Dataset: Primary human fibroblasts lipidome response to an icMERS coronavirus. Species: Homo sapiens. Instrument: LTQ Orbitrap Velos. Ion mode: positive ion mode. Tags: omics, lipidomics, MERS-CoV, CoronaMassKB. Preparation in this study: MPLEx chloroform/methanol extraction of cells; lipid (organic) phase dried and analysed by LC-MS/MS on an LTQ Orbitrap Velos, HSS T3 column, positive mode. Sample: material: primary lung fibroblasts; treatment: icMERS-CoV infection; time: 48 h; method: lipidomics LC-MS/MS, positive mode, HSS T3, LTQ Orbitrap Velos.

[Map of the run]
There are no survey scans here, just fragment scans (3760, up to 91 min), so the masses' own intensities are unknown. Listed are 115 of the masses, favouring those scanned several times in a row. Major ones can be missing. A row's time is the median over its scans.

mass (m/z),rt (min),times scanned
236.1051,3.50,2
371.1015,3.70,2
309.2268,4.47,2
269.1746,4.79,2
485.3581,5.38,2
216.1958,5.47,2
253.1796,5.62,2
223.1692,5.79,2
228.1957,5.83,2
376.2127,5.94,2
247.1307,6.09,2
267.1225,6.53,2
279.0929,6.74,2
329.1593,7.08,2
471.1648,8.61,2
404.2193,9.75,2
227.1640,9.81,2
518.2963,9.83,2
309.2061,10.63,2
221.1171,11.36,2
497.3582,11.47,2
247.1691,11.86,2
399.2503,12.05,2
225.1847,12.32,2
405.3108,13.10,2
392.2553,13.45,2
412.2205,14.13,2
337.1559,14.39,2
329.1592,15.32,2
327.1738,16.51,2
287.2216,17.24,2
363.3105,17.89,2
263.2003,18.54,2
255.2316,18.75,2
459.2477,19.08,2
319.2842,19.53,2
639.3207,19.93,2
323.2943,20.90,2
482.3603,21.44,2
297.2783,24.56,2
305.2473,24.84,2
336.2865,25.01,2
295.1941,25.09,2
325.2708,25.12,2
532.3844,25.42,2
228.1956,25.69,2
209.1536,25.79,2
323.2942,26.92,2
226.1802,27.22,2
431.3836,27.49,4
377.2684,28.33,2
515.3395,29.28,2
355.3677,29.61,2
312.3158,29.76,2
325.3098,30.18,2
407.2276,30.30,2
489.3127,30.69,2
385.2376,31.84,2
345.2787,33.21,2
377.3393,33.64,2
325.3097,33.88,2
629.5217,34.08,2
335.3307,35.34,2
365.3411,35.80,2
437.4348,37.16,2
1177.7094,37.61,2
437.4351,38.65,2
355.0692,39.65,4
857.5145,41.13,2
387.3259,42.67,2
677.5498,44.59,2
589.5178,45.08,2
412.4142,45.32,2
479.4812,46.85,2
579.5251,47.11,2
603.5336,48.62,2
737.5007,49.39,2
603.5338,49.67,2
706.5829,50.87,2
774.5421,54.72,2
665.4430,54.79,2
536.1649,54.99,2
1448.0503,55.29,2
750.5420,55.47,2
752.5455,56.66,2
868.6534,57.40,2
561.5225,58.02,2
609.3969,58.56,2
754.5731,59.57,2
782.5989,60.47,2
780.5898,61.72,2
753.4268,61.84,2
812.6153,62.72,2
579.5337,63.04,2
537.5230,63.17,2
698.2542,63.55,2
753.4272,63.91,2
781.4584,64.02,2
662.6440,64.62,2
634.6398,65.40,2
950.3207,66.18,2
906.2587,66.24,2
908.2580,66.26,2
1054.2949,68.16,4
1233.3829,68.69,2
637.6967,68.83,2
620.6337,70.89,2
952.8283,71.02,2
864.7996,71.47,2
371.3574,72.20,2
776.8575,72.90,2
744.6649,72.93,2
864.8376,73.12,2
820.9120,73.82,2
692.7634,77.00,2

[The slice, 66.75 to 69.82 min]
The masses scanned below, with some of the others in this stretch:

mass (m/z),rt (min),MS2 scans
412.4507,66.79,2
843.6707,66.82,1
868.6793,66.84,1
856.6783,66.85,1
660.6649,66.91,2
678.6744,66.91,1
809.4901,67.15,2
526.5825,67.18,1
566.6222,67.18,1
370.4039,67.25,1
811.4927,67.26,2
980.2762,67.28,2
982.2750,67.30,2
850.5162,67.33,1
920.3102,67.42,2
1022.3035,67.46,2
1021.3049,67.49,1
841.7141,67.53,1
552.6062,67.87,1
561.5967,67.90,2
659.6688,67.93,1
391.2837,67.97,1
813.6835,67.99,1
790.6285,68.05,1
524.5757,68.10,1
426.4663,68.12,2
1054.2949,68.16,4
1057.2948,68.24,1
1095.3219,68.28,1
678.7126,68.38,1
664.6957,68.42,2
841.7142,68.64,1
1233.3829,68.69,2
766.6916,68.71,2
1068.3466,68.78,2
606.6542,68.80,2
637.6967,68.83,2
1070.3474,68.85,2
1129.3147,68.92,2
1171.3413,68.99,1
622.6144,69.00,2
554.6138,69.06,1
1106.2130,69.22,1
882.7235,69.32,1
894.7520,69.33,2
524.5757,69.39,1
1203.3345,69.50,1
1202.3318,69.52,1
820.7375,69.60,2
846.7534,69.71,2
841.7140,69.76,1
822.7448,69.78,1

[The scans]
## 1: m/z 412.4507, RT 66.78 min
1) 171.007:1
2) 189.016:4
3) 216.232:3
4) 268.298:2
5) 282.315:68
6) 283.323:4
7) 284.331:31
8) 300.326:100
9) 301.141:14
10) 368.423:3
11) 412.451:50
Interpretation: C27H58NO+; most likely C27H58NO as [M]+. No structure assigned. Likely class: Organonitrogen compounds.
Peak formulas, by exact mass:
412.451: precursor
300.326: C19H42NO+
284.331: C19H42N+
282.315: C19H40N+

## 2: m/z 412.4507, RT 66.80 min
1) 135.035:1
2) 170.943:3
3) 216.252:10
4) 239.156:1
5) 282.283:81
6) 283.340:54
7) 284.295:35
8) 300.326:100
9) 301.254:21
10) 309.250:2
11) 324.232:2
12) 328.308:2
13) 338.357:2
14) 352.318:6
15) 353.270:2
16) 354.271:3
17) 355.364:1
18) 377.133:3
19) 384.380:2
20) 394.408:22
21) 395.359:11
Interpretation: Tentative composition C27H58NO+. Much of the strong signal is not assigned to this ion.

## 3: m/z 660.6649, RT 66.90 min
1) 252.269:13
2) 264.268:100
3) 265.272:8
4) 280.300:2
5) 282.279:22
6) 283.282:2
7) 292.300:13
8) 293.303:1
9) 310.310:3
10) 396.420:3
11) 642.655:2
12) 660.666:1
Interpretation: Level 3: Cer 18:1;O2/26:0 | C44H87NO3 | [M+H-H2O]+.
Peak formulas, by exact mass:
660.666: precursor
292.300: C20H38N+
282.279: C18H36NO+
264.268: C18H34N+
252.269: C17H34N+

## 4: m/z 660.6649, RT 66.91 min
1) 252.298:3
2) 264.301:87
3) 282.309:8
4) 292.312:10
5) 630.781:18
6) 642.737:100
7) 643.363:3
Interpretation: Ion formula C44H86NO2+; adduct and structure open. This scan alone may not settle the call. Much of the strong signal is not assigned to this ion.

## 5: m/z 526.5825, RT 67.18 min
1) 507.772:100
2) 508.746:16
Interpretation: Tentative composition C35H74NO+. The selected precursor is its M+2 isotope peak.

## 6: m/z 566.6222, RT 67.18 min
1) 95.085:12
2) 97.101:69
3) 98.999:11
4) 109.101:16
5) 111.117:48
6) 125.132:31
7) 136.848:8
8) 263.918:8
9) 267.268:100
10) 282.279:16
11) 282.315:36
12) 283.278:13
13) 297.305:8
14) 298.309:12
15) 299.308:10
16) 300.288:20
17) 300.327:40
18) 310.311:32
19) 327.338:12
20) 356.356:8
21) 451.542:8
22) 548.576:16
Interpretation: Ranked ion formulas (unconfirmed): C38H80NO+, score 0.76. If right, neutral C38H79NO, [M+H]+. Assuming C38H80NO+: fragment formulas: 300.327 C19H42NO+, 282.315 C19H40N+, 267.268 C18H35O+, 125.132 C9H17+, 111.117 C8H15+, 109.101 C8H13+, 97.101 C7H13+, 95.085 C7H11+. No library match.

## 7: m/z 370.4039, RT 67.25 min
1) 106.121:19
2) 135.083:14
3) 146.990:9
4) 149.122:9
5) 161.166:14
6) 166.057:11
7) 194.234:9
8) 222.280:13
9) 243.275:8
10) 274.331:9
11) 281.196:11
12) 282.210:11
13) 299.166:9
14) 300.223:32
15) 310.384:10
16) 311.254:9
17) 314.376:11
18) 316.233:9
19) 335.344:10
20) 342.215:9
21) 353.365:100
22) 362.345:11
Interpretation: Tentative composition C24H52NO+.

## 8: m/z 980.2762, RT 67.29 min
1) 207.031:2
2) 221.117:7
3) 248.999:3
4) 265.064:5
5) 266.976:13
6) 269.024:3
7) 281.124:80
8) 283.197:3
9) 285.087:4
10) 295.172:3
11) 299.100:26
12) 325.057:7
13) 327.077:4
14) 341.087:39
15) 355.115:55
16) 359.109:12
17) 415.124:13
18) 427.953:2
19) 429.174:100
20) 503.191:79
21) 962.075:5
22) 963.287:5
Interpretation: Reads as siloxane background ion. This scan alone may not settle the call.

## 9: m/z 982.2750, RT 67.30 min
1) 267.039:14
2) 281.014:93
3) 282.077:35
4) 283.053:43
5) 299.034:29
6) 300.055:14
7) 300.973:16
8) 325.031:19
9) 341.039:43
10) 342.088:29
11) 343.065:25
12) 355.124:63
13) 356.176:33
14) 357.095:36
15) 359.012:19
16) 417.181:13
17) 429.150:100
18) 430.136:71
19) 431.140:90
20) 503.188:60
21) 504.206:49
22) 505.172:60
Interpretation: Reads as siloxane background ion. This scan alone may not settle the call.

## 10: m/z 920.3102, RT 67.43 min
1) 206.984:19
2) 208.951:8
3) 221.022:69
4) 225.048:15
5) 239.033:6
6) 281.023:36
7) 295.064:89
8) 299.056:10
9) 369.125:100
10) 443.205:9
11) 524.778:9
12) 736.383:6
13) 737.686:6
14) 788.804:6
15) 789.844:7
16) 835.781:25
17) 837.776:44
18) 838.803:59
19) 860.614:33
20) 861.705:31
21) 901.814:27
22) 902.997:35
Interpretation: Reads as siloxane background ion. This scan alone may not settle the call.

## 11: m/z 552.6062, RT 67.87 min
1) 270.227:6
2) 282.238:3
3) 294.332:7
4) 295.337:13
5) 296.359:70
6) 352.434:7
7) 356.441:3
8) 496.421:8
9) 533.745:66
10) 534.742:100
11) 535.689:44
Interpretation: Reads as inorganic or metal-containing ion. This scan alone may not settle the call.

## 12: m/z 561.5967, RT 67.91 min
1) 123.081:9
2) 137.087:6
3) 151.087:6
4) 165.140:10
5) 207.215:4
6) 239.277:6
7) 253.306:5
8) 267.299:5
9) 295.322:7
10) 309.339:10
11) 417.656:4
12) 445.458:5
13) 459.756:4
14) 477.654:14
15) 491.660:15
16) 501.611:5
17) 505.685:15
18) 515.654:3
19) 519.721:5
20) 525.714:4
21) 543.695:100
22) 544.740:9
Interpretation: Tentative composition C39H77O+. This ion alone may not settle the call. Much of the strong signal is not assigned to this ion.

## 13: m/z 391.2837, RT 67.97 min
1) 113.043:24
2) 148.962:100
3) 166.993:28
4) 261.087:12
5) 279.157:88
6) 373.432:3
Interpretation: Tentative composition C24H39O4+. Much of the strong signal is not assigned to this ion.

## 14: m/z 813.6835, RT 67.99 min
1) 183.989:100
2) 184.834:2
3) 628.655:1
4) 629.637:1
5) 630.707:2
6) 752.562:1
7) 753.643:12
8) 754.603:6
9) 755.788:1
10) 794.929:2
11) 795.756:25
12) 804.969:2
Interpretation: Tentative composition C47H94N2O6P+. This scan alone may not settle the call.

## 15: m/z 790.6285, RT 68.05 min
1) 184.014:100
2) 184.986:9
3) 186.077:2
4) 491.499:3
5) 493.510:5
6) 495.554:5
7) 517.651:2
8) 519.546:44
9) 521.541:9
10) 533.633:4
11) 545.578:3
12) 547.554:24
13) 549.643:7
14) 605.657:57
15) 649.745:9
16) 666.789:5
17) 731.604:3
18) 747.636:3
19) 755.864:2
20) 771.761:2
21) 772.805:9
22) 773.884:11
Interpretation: Tentative composition C44H89NO8P+. This scan alone may not settle the call.
Peak formulas, by exact mass:
605.657: C42H85O+

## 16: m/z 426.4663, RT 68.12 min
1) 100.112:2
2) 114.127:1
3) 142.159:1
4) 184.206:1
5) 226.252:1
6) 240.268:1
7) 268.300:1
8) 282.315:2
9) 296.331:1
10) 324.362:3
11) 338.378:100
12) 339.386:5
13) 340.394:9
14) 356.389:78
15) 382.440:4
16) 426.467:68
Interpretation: Ion formula C28H60NO+; adduct and structure open. Likely class: Organonitrogen compounds.
Peak formulas, by exact mass:
426.467: precursor
382.440: C26H56N+
356.389: C23H50NO+
340.394: C23H50N+
338.378: C23H48N+

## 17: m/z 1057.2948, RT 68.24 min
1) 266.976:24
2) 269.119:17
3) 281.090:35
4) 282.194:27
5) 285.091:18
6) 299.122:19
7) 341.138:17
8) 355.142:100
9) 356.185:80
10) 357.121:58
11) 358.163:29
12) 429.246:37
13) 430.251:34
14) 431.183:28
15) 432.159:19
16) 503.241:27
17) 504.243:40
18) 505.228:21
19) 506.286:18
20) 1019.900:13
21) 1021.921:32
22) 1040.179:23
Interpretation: Reads as siloxane background ion. This scan alone may not settle the call.

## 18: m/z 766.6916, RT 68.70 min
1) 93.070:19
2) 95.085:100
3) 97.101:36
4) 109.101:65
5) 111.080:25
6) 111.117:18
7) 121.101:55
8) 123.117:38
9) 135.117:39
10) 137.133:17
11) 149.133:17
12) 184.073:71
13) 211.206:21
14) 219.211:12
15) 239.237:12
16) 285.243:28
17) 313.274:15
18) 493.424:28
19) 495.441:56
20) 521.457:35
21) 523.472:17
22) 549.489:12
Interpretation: Level 3: TG 44:1 | C47H88O6 | [M+NH4]+. Sum composition; the individual chains are not resolved.
Peak formulas, by exact mass:
549.489: C35H65O4+
523.472: C33H63O4+
521.457: C33H61O4+
495.441: C31H59O4+
493.424: C31H57O4+
313.274: C19H37O3+
285.243: C17H33O3+
239.237: C16H31O+
219.211: C16H27+
211.206: C14H27O+
149.133: C11H17+
137.133: C10H17+
135.117: C10H15+
123.117: C9H15+
121.101: C9H13+
111.117: C8H15+
111.080: C7H11O+
109.101: C8H13+
97.101: C7H13+
95.085: C7H11+
93.070: C7H9+

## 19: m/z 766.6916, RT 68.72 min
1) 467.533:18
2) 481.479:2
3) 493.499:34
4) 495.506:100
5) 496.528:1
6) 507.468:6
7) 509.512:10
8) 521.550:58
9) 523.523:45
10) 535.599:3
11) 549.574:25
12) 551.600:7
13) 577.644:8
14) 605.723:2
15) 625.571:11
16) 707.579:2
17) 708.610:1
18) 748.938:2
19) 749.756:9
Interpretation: Ion formula C47H92NO6+; adduct and structure open. This scan alone may not settle the call. Much of the strong signal is not assigned to this ion.

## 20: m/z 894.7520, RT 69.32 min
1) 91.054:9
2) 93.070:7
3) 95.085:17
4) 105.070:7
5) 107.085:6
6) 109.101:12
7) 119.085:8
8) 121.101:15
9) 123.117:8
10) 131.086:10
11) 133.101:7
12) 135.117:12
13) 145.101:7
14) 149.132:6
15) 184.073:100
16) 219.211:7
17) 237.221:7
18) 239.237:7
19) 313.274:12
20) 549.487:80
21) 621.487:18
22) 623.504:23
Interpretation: triacylglycerol; TG 54:7; C57H96O6; [M+NH4]+.
Peak formulas, by exact mass:
623.504: C41H67O4+
621.487: C41H65O4+
549.487: C35H65O4+
313.274: C19H37O3+
239.237: C16H31O+
237.221: C16H29O+
219.211: C16H27+
149.132: C11H17+
145.101: C11H13+
135.117: C10H15+
133.101: C10H13+
131.086: C10H11+
123.117: C9H15+
121.101: C9H13+
119.085: C9H11+
109.101: C8H13+
107.085: C8H11+
105.070: C8H9+
95.085: C7H11+
93.070: C7H9+
91.054: C7H7+

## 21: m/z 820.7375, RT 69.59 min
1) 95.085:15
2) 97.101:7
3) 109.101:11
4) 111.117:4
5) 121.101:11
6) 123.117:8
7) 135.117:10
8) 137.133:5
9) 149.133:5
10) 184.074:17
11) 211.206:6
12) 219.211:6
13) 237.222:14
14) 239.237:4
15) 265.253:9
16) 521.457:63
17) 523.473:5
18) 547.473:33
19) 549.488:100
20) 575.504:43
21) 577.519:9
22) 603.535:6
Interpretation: Lipid: TG 48:2 (C51H94O6, [M+NH4]+).
Peak formulas, by exact mass:
603.535: C39H71O4+
577.519: C37H69O4+
575.504: C37H67O4+
549.488: C35H65O4+
547.473: C35H63O4+
523.473: C33H63O4+
521.457: C33H61O4+
265.253: C18H33O+
237.222: C16H29O+
219.211: C16H27+
211.206: C14H27O+
149.133: C11H17+
137.133: C10H17+
135.117: C10H15+
123.117: C9H15+
121.101: C9H13+
111.117: C8H15+
109.101: C8H13+
97.101: C7H13+
95.085: C7H11+

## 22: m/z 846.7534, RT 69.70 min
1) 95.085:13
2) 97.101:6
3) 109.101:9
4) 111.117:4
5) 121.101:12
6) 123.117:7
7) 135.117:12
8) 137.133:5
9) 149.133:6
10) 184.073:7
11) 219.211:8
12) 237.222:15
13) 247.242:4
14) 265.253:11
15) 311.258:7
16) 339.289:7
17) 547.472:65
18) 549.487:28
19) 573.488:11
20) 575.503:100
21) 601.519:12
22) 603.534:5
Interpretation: [M+NH4]+ of TG 50:3, C53H96O6 (rule-based lipid annotation).
Peak formulas, by exact mass:
603.534: C39H71O4+
601.519: C39H69O4+
575.503: C37H67O4+
573.488: C37H65O4+
549.487: C35H65O4+
547.472: C35H63O4+
339.289: C21H39O3+
311.258: C19H35O3+
265.253: C18H33O+
237.222: C16H29O+
219.211: C16H27+
149.133: C11H17+
137.133: C10H17+
135.117: C10H15+
123.117: C9H15+
121.101: C9H13+
109.101: C8H13+
97.101: C7H13+
95.085: C7H11+

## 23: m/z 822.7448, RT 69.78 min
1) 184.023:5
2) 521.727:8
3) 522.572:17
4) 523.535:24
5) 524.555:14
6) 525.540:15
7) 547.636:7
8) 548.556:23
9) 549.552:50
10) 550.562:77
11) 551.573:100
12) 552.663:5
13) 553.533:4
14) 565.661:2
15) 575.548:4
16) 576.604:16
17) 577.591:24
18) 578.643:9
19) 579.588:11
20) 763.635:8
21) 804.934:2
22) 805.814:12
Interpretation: Tentative composition C51H98NO6+. The selected precursor is its M+2 isotope peak.

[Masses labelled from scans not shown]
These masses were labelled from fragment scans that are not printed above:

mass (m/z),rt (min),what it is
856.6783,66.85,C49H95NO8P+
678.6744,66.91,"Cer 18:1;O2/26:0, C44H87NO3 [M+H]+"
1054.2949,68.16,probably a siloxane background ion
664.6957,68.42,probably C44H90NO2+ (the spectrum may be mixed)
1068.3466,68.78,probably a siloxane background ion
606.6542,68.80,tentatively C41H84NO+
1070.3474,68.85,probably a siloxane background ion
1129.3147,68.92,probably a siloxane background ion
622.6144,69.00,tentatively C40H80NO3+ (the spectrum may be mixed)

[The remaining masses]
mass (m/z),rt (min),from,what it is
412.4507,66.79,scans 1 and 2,probably C27H58NO [M]+
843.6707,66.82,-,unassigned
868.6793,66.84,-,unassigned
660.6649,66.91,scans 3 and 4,"Cer 18:1;O2/26:0, C44H87NO3 [M+H-H2O]+"
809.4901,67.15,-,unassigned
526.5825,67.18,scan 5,perhaps an isotope peak of C35H74NO+
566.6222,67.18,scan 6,unassigned
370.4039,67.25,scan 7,tentatively C24H52NO+
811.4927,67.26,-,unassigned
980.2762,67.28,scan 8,probably a siloxane background ion
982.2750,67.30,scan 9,probably a siloxane background ion
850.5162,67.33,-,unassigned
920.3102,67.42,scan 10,probably a siloxane background ion
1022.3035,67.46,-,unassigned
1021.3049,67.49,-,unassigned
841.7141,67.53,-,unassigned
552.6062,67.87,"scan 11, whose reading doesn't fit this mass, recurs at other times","unassigned (perhaps background, or a peak's tail)"
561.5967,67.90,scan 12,tentatively C39H77O+ (the spectrum may be mixed)
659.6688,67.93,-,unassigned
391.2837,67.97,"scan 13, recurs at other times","tentatively C24H39O4+ (the spectrum may be mixed) (perhaps background, or a peak's tail)"
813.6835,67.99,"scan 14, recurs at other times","tentatively C47H94N2O6P+ (perhaps background, or a peak's tail)"
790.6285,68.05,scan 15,tentatively C44H89NO8P+
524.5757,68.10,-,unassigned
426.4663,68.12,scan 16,C28H60NO+
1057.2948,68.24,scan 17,probably a siloxane background ion
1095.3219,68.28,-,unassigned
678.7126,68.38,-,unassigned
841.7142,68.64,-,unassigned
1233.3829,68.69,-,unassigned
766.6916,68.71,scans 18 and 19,"TG 44:1, C47H88O6 [M+NH4]+"
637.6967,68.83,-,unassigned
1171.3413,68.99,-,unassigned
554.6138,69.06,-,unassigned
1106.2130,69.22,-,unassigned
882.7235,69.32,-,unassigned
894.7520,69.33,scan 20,"TG 54:7, C57H96O6 [M+NH4]+"
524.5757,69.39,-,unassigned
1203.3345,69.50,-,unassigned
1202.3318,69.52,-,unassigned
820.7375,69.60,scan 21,"TG 48:2, C51H94O6 [M+NH4]+"
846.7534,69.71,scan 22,"TG 50:3, C53H96O6 [M+NH4]+"
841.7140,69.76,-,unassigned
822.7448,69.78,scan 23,perhaps an isotope peak of C51H98NO6+